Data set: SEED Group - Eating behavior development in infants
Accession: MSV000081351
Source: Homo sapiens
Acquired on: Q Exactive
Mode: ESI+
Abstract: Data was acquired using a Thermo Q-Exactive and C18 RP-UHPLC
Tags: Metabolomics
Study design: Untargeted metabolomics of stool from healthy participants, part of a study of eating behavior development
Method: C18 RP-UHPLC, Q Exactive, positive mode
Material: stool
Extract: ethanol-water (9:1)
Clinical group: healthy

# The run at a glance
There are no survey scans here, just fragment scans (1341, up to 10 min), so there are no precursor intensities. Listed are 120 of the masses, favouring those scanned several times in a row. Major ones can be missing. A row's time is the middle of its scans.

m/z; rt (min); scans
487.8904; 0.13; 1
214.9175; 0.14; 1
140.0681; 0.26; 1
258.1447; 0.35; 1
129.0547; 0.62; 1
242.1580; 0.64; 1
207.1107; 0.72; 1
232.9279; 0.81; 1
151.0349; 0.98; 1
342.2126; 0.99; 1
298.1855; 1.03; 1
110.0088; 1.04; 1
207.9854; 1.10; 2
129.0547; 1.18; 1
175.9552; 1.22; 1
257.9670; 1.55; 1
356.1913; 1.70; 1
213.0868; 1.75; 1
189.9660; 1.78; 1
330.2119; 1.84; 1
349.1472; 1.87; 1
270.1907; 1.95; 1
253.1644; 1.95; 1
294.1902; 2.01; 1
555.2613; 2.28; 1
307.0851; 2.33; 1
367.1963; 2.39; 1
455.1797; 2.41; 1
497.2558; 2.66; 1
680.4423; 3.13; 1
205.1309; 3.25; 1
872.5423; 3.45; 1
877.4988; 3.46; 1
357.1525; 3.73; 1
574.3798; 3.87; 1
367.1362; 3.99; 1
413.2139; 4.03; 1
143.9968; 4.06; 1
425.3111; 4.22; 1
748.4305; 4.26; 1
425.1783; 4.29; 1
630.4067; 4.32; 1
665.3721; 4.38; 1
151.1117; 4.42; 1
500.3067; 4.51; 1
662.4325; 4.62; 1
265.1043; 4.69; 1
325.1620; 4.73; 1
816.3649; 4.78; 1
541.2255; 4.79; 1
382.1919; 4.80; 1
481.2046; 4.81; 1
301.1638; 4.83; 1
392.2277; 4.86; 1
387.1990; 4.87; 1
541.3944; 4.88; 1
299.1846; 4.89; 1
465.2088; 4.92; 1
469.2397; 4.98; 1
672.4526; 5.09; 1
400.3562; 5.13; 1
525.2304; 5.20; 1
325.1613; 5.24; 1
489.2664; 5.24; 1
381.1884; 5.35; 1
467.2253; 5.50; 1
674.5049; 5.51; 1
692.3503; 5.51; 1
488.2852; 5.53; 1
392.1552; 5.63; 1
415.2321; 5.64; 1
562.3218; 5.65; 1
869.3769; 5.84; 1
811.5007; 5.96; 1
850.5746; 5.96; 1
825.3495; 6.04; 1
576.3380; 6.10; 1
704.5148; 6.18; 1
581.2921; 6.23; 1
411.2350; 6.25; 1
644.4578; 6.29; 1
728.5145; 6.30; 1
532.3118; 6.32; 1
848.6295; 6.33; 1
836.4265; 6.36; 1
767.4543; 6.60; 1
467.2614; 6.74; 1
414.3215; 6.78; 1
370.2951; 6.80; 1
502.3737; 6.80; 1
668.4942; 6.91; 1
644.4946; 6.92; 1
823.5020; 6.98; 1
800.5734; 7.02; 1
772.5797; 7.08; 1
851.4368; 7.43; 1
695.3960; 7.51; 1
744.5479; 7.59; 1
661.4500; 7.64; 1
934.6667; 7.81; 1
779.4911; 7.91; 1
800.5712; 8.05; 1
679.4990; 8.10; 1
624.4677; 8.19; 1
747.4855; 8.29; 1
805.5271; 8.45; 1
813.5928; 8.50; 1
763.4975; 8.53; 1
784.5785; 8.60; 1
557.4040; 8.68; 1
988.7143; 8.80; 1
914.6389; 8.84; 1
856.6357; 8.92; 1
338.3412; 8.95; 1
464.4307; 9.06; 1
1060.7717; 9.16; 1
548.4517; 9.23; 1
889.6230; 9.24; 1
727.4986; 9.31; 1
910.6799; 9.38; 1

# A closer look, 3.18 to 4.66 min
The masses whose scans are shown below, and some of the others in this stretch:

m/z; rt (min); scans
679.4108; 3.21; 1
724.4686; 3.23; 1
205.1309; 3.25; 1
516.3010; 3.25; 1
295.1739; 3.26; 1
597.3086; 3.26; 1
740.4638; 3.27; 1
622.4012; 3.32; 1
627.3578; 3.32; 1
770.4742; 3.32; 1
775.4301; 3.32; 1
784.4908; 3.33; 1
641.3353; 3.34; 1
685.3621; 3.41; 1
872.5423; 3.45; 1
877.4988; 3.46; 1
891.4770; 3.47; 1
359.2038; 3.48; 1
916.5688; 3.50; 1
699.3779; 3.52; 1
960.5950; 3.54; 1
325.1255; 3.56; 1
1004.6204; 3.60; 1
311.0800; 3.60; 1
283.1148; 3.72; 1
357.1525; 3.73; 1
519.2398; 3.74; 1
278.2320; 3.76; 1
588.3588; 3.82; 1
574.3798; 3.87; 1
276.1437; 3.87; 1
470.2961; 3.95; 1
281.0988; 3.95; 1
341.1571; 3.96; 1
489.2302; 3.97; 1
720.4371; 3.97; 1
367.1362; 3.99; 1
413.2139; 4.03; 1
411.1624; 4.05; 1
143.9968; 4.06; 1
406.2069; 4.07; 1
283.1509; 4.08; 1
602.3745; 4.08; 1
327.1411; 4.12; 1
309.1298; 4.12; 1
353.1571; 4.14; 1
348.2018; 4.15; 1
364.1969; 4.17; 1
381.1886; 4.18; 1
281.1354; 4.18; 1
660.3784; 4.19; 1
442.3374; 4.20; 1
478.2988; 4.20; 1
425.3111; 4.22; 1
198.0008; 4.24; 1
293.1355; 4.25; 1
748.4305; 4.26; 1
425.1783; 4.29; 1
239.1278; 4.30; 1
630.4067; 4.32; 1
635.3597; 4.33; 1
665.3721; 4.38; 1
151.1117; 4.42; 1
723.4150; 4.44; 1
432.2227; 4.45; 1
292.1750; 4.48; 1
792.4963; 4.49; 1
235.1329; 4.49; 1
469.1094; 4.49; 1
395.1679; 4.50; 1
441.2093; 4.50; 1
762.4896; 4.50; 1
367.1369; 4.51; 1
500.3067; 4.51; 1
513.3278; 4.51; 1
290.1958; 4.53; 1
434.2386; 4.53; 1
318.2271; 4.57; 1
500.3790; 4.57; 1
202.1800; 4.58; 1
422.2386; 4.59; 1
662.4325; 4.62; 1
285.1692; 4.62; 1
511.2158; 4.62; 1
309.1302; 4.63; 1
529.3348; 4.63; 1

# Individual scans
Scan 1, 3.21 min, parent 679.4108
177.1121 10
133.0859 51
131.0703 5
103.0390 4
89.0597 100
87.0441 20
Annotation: [M+H]+ of C30H62O16, probably HO-PEG15-OH, OCCOCCOCCOCCOCCOCCOCCOCCOCCOCCOCCOCCOCCOCCOCCO.
Ranked candidates for C30H62O16 [M+H]+: 86% HO-PEG15-OH, OCCOCCOCCOCCOCCOCCOCCOCCOCCOCCOCCOCCOCCOCCOCCO; 14% other
Assigned peaks: 87.0441 = C4H7O2+; 89.0597 = C4H9O2+ (*CCOCCO); 103.0390 = C4H7O3+; 131.0703 = C6H11O3+; 177.1121 = C8H17O4+ (*CCOCCOCCOCCO)

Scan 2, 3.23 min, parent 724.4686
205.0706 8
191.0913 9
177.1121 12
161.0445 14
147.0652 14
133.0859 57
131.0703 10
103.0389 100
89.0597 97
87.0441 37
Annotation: Ion formula probably C32H70NO16+.
Assigned peaks: 87.0441 = C4H7O2+; 89.0597 = C4H9O2+; 103.0389 = C4H7O3+; 131.0703 = C6H11O3+; 147.0652 = C6H11O4+; 161.0445 = C6H9O5+; 177.1121 = C8H17O4+; 191.0913 = C8H15O5+; 205.0706 = C8H13O6+

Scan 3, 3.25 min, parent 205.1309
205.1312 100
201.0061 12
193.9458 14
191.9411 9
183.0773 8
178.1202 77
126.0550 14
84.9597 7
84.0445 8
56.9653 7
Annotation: Ion formula probably C10H18N2NaO+.
Assigned peaks: 84.0445 = C4H6NO+; 178.1202 = C9H17NNaO+; 205.1312 = C10H18N2NaO+ (precursor)

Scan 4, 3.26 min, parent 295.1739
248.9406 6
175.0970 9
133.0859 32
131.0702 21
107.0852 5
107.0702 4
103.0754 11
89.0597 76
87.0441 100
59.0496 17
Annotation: Ion C13H27O7+, likely [M+H]+ of C13H26O7; structure open.
Ranked candidates for C13H26O7 [M+H]+: 18% COCCOCCOCCOCCOCCC(=O)OC; 82% other
Assigned peaks: 59.0496 = C3H7O+; 87.0441 = C4H7O2+; 89.0597 = C4H9O2+; 103.0754 = C5H11O2+; 107.0702 = C4H11O3+; 107.0852 = C8H11+; 131.0702 = C6H11O3+; 175.0970 = C8H15O4+

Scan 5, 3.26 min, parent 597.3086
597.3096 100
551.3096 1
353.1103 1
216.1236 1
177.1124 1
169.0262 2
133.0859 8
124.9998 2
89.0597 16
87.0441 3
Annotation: Ion C25H50NaO14+, likely [M+Na]+ of C25H50O14; structure open. Likely class: Carboxylic acids and derivatives. This ion alone may not settle the call.
Assigned peaks: 87.0441 = C4H7O2+; 89.0597 = C4H9O2+; 177.1124 = C8H17O4+; 597.3096 = C25H50NaO14+ (precursor)

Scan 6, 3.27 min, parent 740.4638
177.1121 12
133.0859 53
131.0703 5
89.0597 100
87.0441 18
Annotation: [M+NH4]+ of C32H66O17, probably HO-PEG16-OH, OCCOCCOCCOCCOCCOCCOCCOCCOCCOCCOCCOCCOCCOCCOCCOCCO.
Ranked candidates for C32H66O17 [M+NH4]+: 84% HO-PEG16-OH, OCCOCCOCCOCCOCCOCCOCCOCCOCCOCCOCCOCCOCCOCCOCCOCCO; 16% other
Assigned peaks: 87.0441 = C4H7O2+; 89.0597 = C4H9O2+ (*CCOCCO); 131.0703 = C6H11O3+; 177.1121 = C8H17O4+ (*CCOCCOCCOCCO)

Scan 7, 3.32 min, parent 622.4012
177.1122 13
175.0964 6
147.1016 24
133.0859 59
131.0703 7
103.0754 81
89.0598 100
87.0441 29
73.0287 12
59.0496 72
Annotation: Tentatively COCCOCCOCCOCCOCCOCCOCCOCCOCCOCCOCCOCCOCCO (C27H56O14, [M+NH4]+).
Ranked candidates for C27H56O14 [M+NH4]+: 65% COCCOCCOCCOCCOCCOCCOCCOCCOCCOCCOCCOCCOCCO; 35% other
Assigned peaks: 59.0496 = C3H7O+; 73.0287 = C3H5O2+; 87.0441 = C4H7O2+; 89.0598 = C4H9O2+; 103.0754 = C5H11O2+; 131.0703 = C6H11O3+; 147.1016 = C7H15O3+; 175.0964 = C8H15O4+; 177.1122 = C8H17O4+

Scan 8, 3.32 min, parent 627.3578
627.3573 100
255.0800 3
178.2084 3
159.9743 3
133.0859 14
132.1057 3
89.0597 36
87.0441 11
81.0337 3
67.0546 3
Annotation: Elutes with scan 7, and the two masses fit one molecule, C27H56O14, as [M+NH4]+ there and [M+Na]+ here. So this ion is probably C27H56NaO14+.
Assigned peaks: 67.0546 = C5H7+; 81.0337 = C5H5O+; 87.0441 = C4H7O2+; 89.0597 = C4H9O2+; 627.3573 = C27H56NaO14+ (precursor)

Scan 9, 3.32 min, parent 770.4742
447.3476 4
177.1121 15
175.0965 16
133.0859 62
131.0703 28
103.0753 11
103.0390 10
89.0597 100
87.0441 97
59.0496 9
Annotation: Ion formula probably C33H72NO18+.
Assigned peaks: 59.0496 = C3H7O+; 87.0441 = C4H7O2+; 89.0597 = C4H9O2+; 103.0390 = C4H7O3+; 103.0753 = C5H11O2+; 131.0703 = C6H11O3+; 175.0965 = C8H15O4+; 177.1121 = C8H17O4+

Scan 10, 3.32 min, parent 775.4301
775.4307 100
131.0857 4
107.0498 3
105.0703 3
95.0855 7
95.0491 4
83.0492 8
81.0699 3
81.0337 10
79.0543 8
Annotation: Ion formula probably C33H68NaO18+. This ion alone may not settle the call.
Assigned peaks: 79.0543 = C6H7+; 81.0337 = C5H5O+; 81.0699 = C6H9+; 83.0492 = C5H7O+; 95.0491 = C6H7O+; 95.0855 = C7H11+; 105.0703 = C8H9+; 107.0498 = C7H7O+; 131.0857 = C10H11+; 775.4307 = C33H68NaO18+ (precursor)

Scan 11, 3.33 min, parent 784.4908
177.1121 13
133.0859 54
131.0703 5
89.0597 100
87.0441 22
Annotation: [M+NH4]+ of C34H70O18, probably HO-PEG17-OH, OCCOCCOCCOCCOCCOCCOCCOCCOCCOCCOCCOCCOCCOCCOCCOCCOCCO. Likely class: Organooxygen compounds.
Ranked candidates for C34H70O18 [M+NH4]+: 87% HO-PEG17-OH, OCCOCCOCCOCCOCCOCCOCCOCCOCCOCCOCCOCCOCCOCCOCCOCCOCCO; 13% other
Assigned peaks: 87.0441 = C4H7O2+; 89.0597 = C4H9O2+ (*CCOCCO); 131.0703 = C6H11O3+; 177.1121 = C8H17O4+ (*CCOCCOCCOCCO)

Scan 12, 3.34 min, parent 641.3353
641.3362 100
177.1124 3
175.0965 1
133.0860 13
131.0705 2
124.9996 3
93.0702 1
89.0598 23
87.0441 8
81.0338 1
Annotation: Ion formula probably C27H54NaO15+. This ion alone may not settle the call.
Assigned peaks: 81.0338 = C5H5O+; 87.0441 = C4H7O2+; 89.0598 = C4H9O2+; 93.0702 = C7H9+; 131.0705 = C6H11O3+; 175.0965 = C8H15O4+; 177.1124 = C8H17O4+; 641.3362 = C27H54NaO15+ (precursor)

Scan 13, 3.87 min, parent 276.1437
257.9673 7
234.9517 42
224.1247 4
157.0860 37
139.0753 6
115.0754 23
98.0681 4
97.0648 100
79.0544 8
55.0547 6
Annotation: Ion C12H22NO6+, likely [M+NH4]+ of C12H18O6; structure open. A better scan would help confirm this.
Ranked candidates for C12H18O6 [M+NH4]+: 5% (3,4-diacetyloxycyclohexyl) acetate, CC(=O)OC1CCC(OC(C)=O)C(OC(C)=O)C1; 4% (2,3-diacetyloxycyclohexyl) acetate, CC(=O)OC1CCCC(OC(C)=O)C1OC(C)=O; 3% [(2R,3S)-2,3-diacetyloxyhex-5-enyl] acetate, C=CCC(OC(C)=O)C(COC(C)=O)OC(C)=O; 3% 2,2-bis(acetyloxymethyl)but-3-enyl acetate, C=CC(COC(C)=O)(COC(C)=O)COC(C)=O; 85% other
Assigned peaks: 55.0547 = C4H7+; 79.0544 = C6H7+; 97.0648 = C6H9O+; 115.0754 = C6H11O2+; 139.0753 = C8H11O2+; 157.0860 = C8H13O3+

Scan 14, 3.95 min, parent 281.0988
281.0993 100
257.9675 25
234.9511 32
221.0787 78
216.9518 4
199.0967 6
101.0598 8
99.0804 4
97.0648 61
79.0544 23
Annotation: Comes out with scan 13, and together they fit one molecule, C12H18O6, as [M+NH4]+ there and [M+Na]+ here. That would make the ion C12H18NaO6+.
Ranked candidates for C12H18O6 [M+Na]+: 6% (2,3-diacetyloxycyclohexyl) acetate, CC(=O)OC1CCCC(OC(C)=O)C1OC(C)=O; 4% [(2R,3S)-2,3-diacetyloxyhex-5-enyl] acetate, C=CCC(OC(C)=O)C(COC(C)=O)OC(C)=O; 90% other
Assigned peaks: 79.0544 = C6H7+; 97.0648 = C6H9O+; 99.0804 = C6H11O+; 101.0598 = C5H9O2+; 199.0967 = C10H15O4+; 221.0787 = C10H14NaO4+; 281.0993 = C12H18NaO6+ (precursor)

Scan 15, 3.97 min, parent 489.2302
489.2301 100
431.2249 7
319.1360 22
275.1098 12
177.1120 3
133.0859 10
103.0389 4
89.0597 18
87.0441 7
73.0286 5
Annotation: Ion C21H38NaO11+, likely [M+Na]+ of C21H38O11; structure open.
Assigned peaks: 73.0286 = C3H5O2+; 87.0441 = C4H7O2+; 89.0597 = C4H9O2+; 103.0389 = C4H7O3+; 177.1120 = C8H17O4+; 275.1098 = C10H20NaO7+; 319.1360 = C12H24NaO8+; 431.2249 = C19H36NaO9+; 489.2301 = C21H38NaO11+ (precursor)

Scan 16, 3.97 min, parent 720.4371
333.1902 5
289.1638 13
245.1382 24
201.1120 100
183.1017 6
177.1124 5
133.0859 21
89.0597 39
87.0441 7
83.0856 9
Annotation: Ion C32H66NO16+, likely [M+NH4]+ of C32H62O16; structure open.
Ranked candidates for C32H62O16 [M+NH4]+: 8% O=C(CCCCCCC(=O)OCCOCCOCCOCCOCCOCCO)OCCOCCOCCOCCOCCOCCO (in silico); 8% O=C(O)CCCCCCC(=O)OCCOCCOCCOCCOCCOCCOCCOCCOCCOCCOCCOCCO (in silico); 84% other
Assigned peaks: 83.0856 = C6H11+; 87.0441 = C4H7O2+; 89.0597 = C4H9O2+; 177.1124 = C8H17O4+; 183.1017 = C10H15O3+; 201.1120 = C10H17O4+; 245.1382 = C12H21O5+; 289.1638 = C14H25O6+; 333.1902 = C16H29O7+

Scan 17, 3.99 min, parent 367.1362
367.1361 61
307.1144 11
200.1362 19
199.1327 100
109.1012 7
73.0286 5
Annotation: Ion C16H24NaO8+, likely [M+Na]+ of C16H24O8; structure open.
Assigned peaks: 73.0286 = C3H5O2+; 109.1012 = C8H13+; 199.1327 = C11H19O3+; 307.1144 = C14H20NaO6+; 367.1361 = C16H24NaO8+ (precursor)

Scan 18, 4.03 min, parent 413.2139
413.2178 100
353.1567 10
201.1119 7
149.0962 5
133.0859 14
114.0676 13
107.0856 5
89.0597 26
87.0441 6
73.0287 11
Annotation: By mass alone: 149.0962 C10H13O+, 107.0856 C8H11+, 89.0597 C4H9O2+, 87.0441 C4H7O2+, 73.0287 C3H5O2+. Commonly read as 89.0597 (polyethylene glycol unit), though other structures fit. Candidate ion formulas, none certain: C19H34NaO8+, score 0.21. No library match.

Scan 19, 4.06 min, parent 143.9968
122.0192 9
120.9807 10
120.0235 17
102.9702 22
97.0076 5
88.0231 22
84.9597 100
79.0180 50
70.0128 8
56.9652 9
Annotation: Reads as inorganic or metal-containing ion. A better scan would help confirm this.

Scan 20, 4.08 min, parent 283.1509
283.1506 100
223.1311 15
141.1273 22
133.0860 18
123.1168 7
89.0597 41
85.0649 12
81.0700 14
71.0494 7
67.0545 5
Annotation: Ion formula probably C13H24NaO5+.
Assigned peaks: 67.0545 = C5H7+; 71.0494 = C4H7O+; 81.0700 = C6H9+; 85.0649 = C5H9O+; 89.0597 = C4H9O2+; 123.1168 = C9H15+; 141.1273 = C9H17O+; 223.1311 = C11H20NaO3+; 283.1506 = C13H24NaO5+ (precursor)

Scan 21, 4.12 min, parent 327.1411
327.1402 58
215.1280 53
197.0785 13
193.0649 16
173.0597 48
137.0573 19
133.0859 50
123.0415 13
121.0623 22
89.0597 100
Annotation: Ion formula probably C14H24NaO7+. This ion alone may not settle the call.
Assigned peaks: 89.0597 = C4H9O2+; 121.0623 = C6H10NaO+; 123.0415 = C5H8NaO2+; 137.0573 = C6H10NaO2+; 173.0597 = C11H9O2+; 197.0785 = C8H14NaO4+; 215.1280 = C11H19O4+; 327.1402 = C14H24NaO7+ (precursor)

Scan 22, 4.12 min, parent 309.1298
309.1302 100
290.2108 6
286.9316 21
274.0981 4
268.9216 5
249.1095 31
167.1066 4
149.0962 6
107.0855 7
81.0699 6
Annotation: Ion C14H22NaO6+, likely [M+Na]+ of C14H22O6; structure open.
Assigned peaks: 81.0699 = C6H9+; 107.0855 = C8H11+; 149.0962 = C10H13O+; 167.1066 = C10H15O2+; 249.1095 = C12H18NaO4+; 309.1302 = C14H22NaO6+ (precursor)

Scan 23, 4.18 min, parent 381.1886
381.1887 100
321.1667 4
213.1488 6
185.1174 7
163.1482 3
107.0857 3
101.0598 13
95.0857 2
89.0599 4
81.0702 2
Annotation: Ion formula probably C20H29O7+. A better scan would help confirm this.
Ranked candidates for C20H28O7 [M+H]+: 19% CC1CC23CC1CCC2C1(C(=O)O)CCC(O)C(C)(C(=O)O)C1C3C(=O)O; 81% other
Assigned peaks: 81.0702 = C6H9+; 89.0599 = C4H9O2+; 95.0857 = C7H11+; 101.0598 = C5H9O2+; 107.0857 = C8H11+; 163.1482 = C12H19+; 185.1174 = C10H17O3+; 213.1488 = C12H21O3+; 381.1887 = C20H29O7+ (precursor)

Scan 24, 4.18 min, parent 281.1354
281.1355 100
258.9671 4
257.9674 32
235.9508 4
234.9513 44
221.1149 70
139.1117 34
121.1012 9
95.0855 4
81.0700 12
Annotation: Reads as metal adduct ion.

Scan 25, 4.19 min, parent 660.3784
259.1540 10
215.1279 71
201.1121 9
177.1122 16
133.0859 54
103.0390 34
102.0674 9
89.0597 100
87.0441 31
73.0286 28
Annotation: Ion C29H58NO15+, likely [M+NH4]+ of C29H54O15; structure open. A better scan would help confirm this.
Ranked candidates for C29H54O15 [M+NH4]+: 19% O=C(O)CCCCCCCC(=O)OCCOCCOCCOCCOCCOCCOCCOCCOCCOCC(=O)O (in silico); 81% other
Assigned peaks: 73.0286 = C3H5O2+; 87.0441 = C4H7O2+; 89.0597 = C4H9O2+; 103.0390 = C4H7O3+; 177.1122 = C8H17O4+; 201.1121 = C10H17O4+; 215.1279 = C11H19O4+; 259.1540 = C13H23O5+

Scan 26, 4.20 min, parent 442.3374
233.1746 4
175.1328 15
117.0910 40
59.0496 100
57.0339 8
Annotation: [M+NH4]+ of C21H44O8, probably PPG (7), CC(O)COC(C)COC(C)COC(C)COC(C)COC(C)COC(C)CO. Likely class: Organooxygen compounds.
Ranked candidates for C21H44O8 [M+NH4]+: 86% PPG (7), CC(O)COC(C)COC(C)COC(C)COC(C)COC(C)COC(C)CO; 3% CC(O)COCC(C)OCC(C)OCC(C)OCC(C)OCC(C)OCC(C)O; 11% other
Assigned peaks: 57.0339 = C3H5O+; 59.0496 = C3H7O+; 117.0910 = C6H13O2+; 175.1328 = C9H19O3+; 233.1746 = C12H25O4+

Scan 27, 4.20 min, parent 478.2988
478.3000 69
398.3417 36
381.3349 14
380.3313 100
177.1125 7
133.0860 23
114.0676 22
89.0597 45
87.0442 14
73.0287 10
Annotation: Ion C27H44NO4S+, likely [M+H]+ of C27H43NO4S; structure open. A better scan would help confirm this.
Assigned peaks: 73.0287 = C3H5O2+; 87.0442 = C4H7O2+; 380.3313 = C27H42N+; 398.3417 = C27H44NO+; 478.3000 = C27H44NO4S+ (precursor)

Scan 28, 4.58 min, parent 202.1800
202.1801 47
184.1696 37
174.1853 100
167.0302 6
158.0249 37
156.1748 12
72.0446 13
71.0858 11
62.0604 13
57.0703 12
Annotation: Ion C11H24NO2+, likely [M+H]+ of C11H23NO2; structure open.
Ranked candidates for C11H23NO2 [M+H]+: 15% CCCCCCCCN(C=O)CCO (in silico); 85% other
Assigned peaks: 57.0703 = C4H9+; 62.0604 = C2H8NO+; 71.0858 = C5H11+; 72.0446 = C3H6NO+; 156.1748 = C10H22N+; 174.1853 = C10H24NO+; 184.1696 = C11H22NO+; 202.1801 = C11H24NO2+ (precursor)

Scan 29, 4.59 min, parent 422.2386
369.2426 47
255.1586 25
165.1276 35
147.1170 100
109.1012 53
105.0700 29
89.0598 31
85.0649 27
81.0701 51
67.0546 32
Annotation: Ion C19H36NO9+, likely [M+NH4]+ of C19H32O9; structure open.
Assigned peaks: 67.0546 = C5H7+; 81.0701 = C6H9+; 85.0649 = C5H9O+; 89.0598 = C4H9O2+; 105.0700 = C8H9+; 109.1012 = C8H13+; 147.1170 = C11H15+; 165.1276 = C11H17O+; 255.1586 = C14H23O4+

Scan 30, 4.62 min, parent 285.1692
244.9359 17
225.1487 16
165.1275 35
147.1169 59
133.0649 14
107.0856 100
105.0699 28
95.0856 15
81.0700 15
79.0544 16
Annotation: Ion C15H25O5+, likely [M+H]+ of C15H24O5; structure open.
Assigned peaks: 79.0544 = C6H7+; 81.0700 = C6H9+; 95.0856 = C7H11+; 105.0699 = C8H9+; 107.0856 = C8H11+; 133.0649 = C9H9O+; 147.1169 = C11H15+; 165.1275 = C11H17O+; 225.1487 = C13H21O3+

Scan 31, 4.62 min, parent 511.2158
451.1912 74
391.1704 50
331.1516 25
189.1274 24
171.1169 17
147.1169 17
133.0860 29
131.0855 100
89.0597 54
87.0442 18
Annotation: Losses from the precursor: C6H12O6 to 331.1516. By mass alone: 171.1169 C13H15+, 147.1169 C11H15+, 131.0855 C10H11+, 89.0597 C4H9O2+, 87.0442 C4H7O2+. Commonly read as 89.0597 (polyethylene glycol unit), though other structures fit. No formula scored well. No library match.

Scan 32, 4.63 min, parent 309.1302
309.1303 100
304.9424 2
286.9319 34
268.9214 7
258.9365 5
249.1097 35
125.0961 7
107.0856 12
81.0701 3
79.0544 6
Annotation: Ion C14H22NaO6+, likely [M+Na]+ of C14H22O6; structure open.
Assigned peaks: 79.0544 = C6H7+; 81.0701 = C6H9+; 107.0856 = C8H11+; 125.0961 = C8H13O+; 249.1097 = C12H18NaO4+; 309.1303 = C14H22NaO6+ (precursor)

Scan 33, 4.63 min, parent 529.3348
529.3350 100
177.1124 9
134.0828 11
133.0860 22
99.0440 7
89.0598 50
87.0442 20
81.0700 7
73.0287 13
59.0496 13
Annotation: By mass alone: 89.0598 C4H9O2+, 87.0442 C4H7O2+, 81.0700 C6H9+, 73.0287 C3H5O2+, 59.0496 C3H7O+. Commonly read as 89.0598 (polyethylene glycol unit), though other structures fit. Candidate ion formulas, none certain: C28H49O9+, score 0.28; C26H50NaO9+, score 0.12. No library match.

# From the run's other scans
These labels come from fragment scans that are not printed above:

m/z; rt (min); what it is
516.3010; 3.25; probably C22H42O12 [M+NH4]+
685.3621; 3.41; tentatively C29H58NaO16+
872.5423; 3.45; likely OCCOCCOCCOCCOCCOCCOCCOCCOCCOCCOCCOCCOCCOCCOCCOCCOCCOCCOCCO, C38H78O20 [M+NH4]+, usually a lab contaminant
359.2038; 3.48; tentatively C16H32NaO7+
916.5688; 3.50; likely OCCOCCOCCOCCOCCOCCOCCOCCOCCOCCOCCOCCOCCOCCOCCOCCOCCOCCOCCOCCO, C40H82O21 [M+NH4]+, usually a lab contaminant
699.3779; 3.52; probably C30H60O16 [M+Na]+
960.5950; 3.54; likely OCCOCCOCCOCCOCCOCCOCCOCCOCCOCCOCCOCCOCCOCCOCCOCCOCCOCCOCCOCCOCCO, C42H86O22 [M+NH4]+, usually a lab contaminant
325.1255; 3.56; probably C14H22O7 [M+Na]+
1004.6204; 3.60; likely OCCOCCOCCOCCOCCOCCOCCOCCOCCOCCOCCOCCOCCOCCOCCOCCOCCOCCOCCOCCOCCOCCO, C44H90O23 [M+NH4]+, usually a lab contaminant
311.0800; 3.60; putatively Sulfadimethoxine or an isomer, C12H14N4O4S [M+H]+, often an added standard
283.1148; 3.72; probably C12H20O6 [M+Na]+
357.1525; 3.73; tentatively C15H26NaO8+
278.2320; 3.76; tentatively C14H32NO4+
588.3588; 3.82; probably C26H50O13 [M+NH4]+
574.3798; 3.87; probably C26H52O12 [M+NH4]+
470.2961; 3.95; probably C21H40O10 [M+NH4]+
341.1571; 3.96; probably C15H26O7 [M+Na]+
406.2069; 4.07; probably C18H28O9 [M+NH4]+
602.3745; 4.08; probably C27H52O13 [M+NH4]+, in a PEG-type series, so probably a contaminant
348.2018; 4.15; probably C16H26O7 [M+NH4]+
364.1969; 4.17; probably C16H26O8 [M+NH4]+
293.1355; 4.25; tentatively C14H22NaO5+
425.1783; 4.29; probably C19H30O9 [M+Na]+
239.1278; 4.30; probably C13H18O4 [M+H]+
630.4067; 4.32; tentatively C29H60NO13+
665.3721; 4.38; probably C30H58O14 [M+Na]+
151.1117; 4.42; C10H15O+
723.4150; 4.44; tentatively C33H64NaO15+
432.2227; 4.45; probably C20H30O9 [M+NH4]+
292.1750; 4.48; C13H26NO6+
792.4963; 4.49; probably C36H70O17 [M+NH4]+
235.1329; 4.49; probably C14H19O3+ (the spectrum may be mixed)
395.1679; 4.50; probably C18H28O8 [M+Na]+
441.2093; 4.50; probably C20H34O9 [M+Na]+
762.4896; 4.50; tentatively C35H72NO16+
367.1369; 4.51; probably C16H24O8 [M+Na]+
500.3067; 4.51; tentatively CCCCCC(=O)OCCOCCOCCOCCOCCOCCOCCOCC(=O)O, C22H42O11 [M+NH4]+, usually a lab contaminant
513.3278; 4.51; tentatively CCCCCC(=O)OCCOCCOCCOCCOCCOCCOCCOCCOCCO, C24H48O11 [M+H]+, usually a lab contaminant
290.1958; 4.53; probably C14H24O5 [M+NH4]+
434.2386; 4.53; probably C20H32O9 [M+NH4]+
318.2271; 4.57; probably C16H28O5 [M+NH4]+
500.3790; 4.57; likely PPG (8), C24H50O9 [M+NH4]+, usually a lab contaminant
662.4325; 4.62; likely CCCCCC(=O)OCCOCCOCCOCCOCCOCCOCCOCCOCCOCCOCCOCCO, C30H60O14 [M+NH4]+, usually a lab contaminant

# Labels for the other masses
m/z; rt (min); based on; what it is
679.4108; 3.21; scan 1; likely HO-PEG15-OH, C30H62O16 [M+H]+, usually a lab contaminant
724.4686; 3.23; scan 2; tentatively C32H70NO16+, in a PEG-type series, so probably a contaminant
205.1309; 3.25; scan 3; tentatively C10H18N2NaO+
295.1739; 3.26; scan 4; probably C13H26O7 [M+H]+
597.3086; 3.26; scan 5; probably C25H50O14 [M+Na]+
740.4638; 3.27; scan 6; likely HO-PEG16-OH, C32H66O17 [M+NH4]+, usually a lab contaminant
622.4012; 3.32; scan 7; tentatively COCCOCCOCCOCCOCCOCCOCCOCCOCCOCCOCCOCCOCCO, C27H56O14 [M+NH4]+, usually a lab contaminant
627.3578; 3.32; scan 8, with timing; probably [M+Na]+ of the molecule that gives 622.4012 (tentatively COCCOCCOCCOCCOCCOCCOCCOCCOCCOCCOCCOCCOCCO), usually a lab contaminant
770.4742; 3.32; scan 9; tentatively C33H72NO18+
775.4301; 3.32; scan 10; tentatively C33H68NaO18+
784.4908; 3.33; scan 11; likely HO-PEG17-OH, C34H70O18 [M+NH4]+, usually a lab contaminant
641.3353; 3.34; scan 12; tentatively C27H54NaO15+
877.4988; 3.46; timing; probably [M+Na]+ of the molecule that gives 872.5423 (C38H78O20), usually a lab contaminant
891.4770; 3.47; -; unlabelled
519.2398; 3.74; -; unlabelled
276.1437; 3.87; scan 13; probably C12H18O6 [M+NH4]+
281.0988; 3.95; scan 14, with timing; probably [M+Na]+ of the molecule that gives 276.1437 (C12H18O6)
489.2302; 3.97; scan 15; probably C21H38O11 [M+Na]+
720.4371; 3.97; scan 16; probably C32H62O16 [M+NH4]+
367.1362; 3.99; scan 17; probably C16H24O8 [M+Na]+
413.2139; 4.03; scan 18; unlabelled
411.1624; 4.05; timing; probably [M+Na]+ of the molecule that gives 406.2069 (C18H28O9)
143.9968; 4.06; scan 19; probably an inorganic or metal-containing ion
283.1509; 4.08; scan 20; tentatively C13H24NaO5+
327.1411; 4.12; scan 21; tentatively C14H24NaO7+
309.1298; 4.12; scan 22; probably C14H22O6 [M+Na]+
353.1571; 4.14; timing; probably [M+Na]+ of the molecule that gives 348.2018 (C16H26O7)
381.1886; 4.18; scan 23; tentatively C20H29O7+
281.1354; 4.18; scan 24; probably a metal adduct ion
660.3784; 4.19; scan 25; probably C29H54O15 [M+NH4]+
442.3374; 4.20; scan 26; likely PPG (7), C21H44O8 [M+NH4]+, usually a lab contaminant
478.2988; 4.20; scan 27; probably C27H43NO4S [M+H]+
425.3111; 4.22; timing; probably [M+H]+ of the molecule that gives 442.3374 (likely PPG (7)), usually a lab contaminant
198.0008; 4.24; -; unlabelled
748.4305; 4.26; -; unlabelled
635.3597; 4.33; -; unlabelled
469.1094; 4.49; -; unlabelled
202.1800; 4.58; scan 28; probably C11H23NO2 [M+H]+
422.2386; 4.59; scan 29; probably C19H32O9 [M+NH4]+
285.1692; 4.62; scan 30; probably C15H24O5 [M+H]+
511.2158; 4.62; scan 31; unlabelled
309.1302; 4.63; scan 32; probably C14H22O6 [M+Na]+
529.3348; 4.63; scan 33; unlabelled

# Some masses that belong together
- At 3.32 min, 2 masses probably come from one molecule, tentatively COCCOCCOCCOCCOCCOCCOCCOCCOCCOCCOCCOCCOCCO (C27H56O14), usually a lab contaminant: 622.4012 [M+NH4]+ and 627.3578 [M+Na]+.
- At 3.45 min, 2 masses probably come from one molecule, likely OCCOCCOCCOCCOCCOCCOCCOCCOCCOCCOCCOCCOCCOCCOCCOCCOCCOCCOCCO (C38H78O20), usually a lab contaminant: 872.5423 [M+NH4]+ and 877.4988 [M+Na]+.
- At 3.87 min, 2 masses probably come from one molecule, C12H18O6: 276.1437 [M+NH4]+ and 281.0988 [M+Na]+.
- At 4.07 min, 2 masses probably come from one molecule, C18H28O9: 406.2069 [M+NH4]+ and 411.1624 [M+Na]+.
- At 4.15 min, 2 masses probably come from one molecule, C16H26O7: 348.2018 [M+NH4]+ and 353.1571 [M+Na]+.
- At 4.20 min, 2 masses probably come from one molecule, likely PPG (7) (C21H44O8), usually a lab contaminant: 442.3374 [M+NH4]+ and 425.3111 [M+H]+.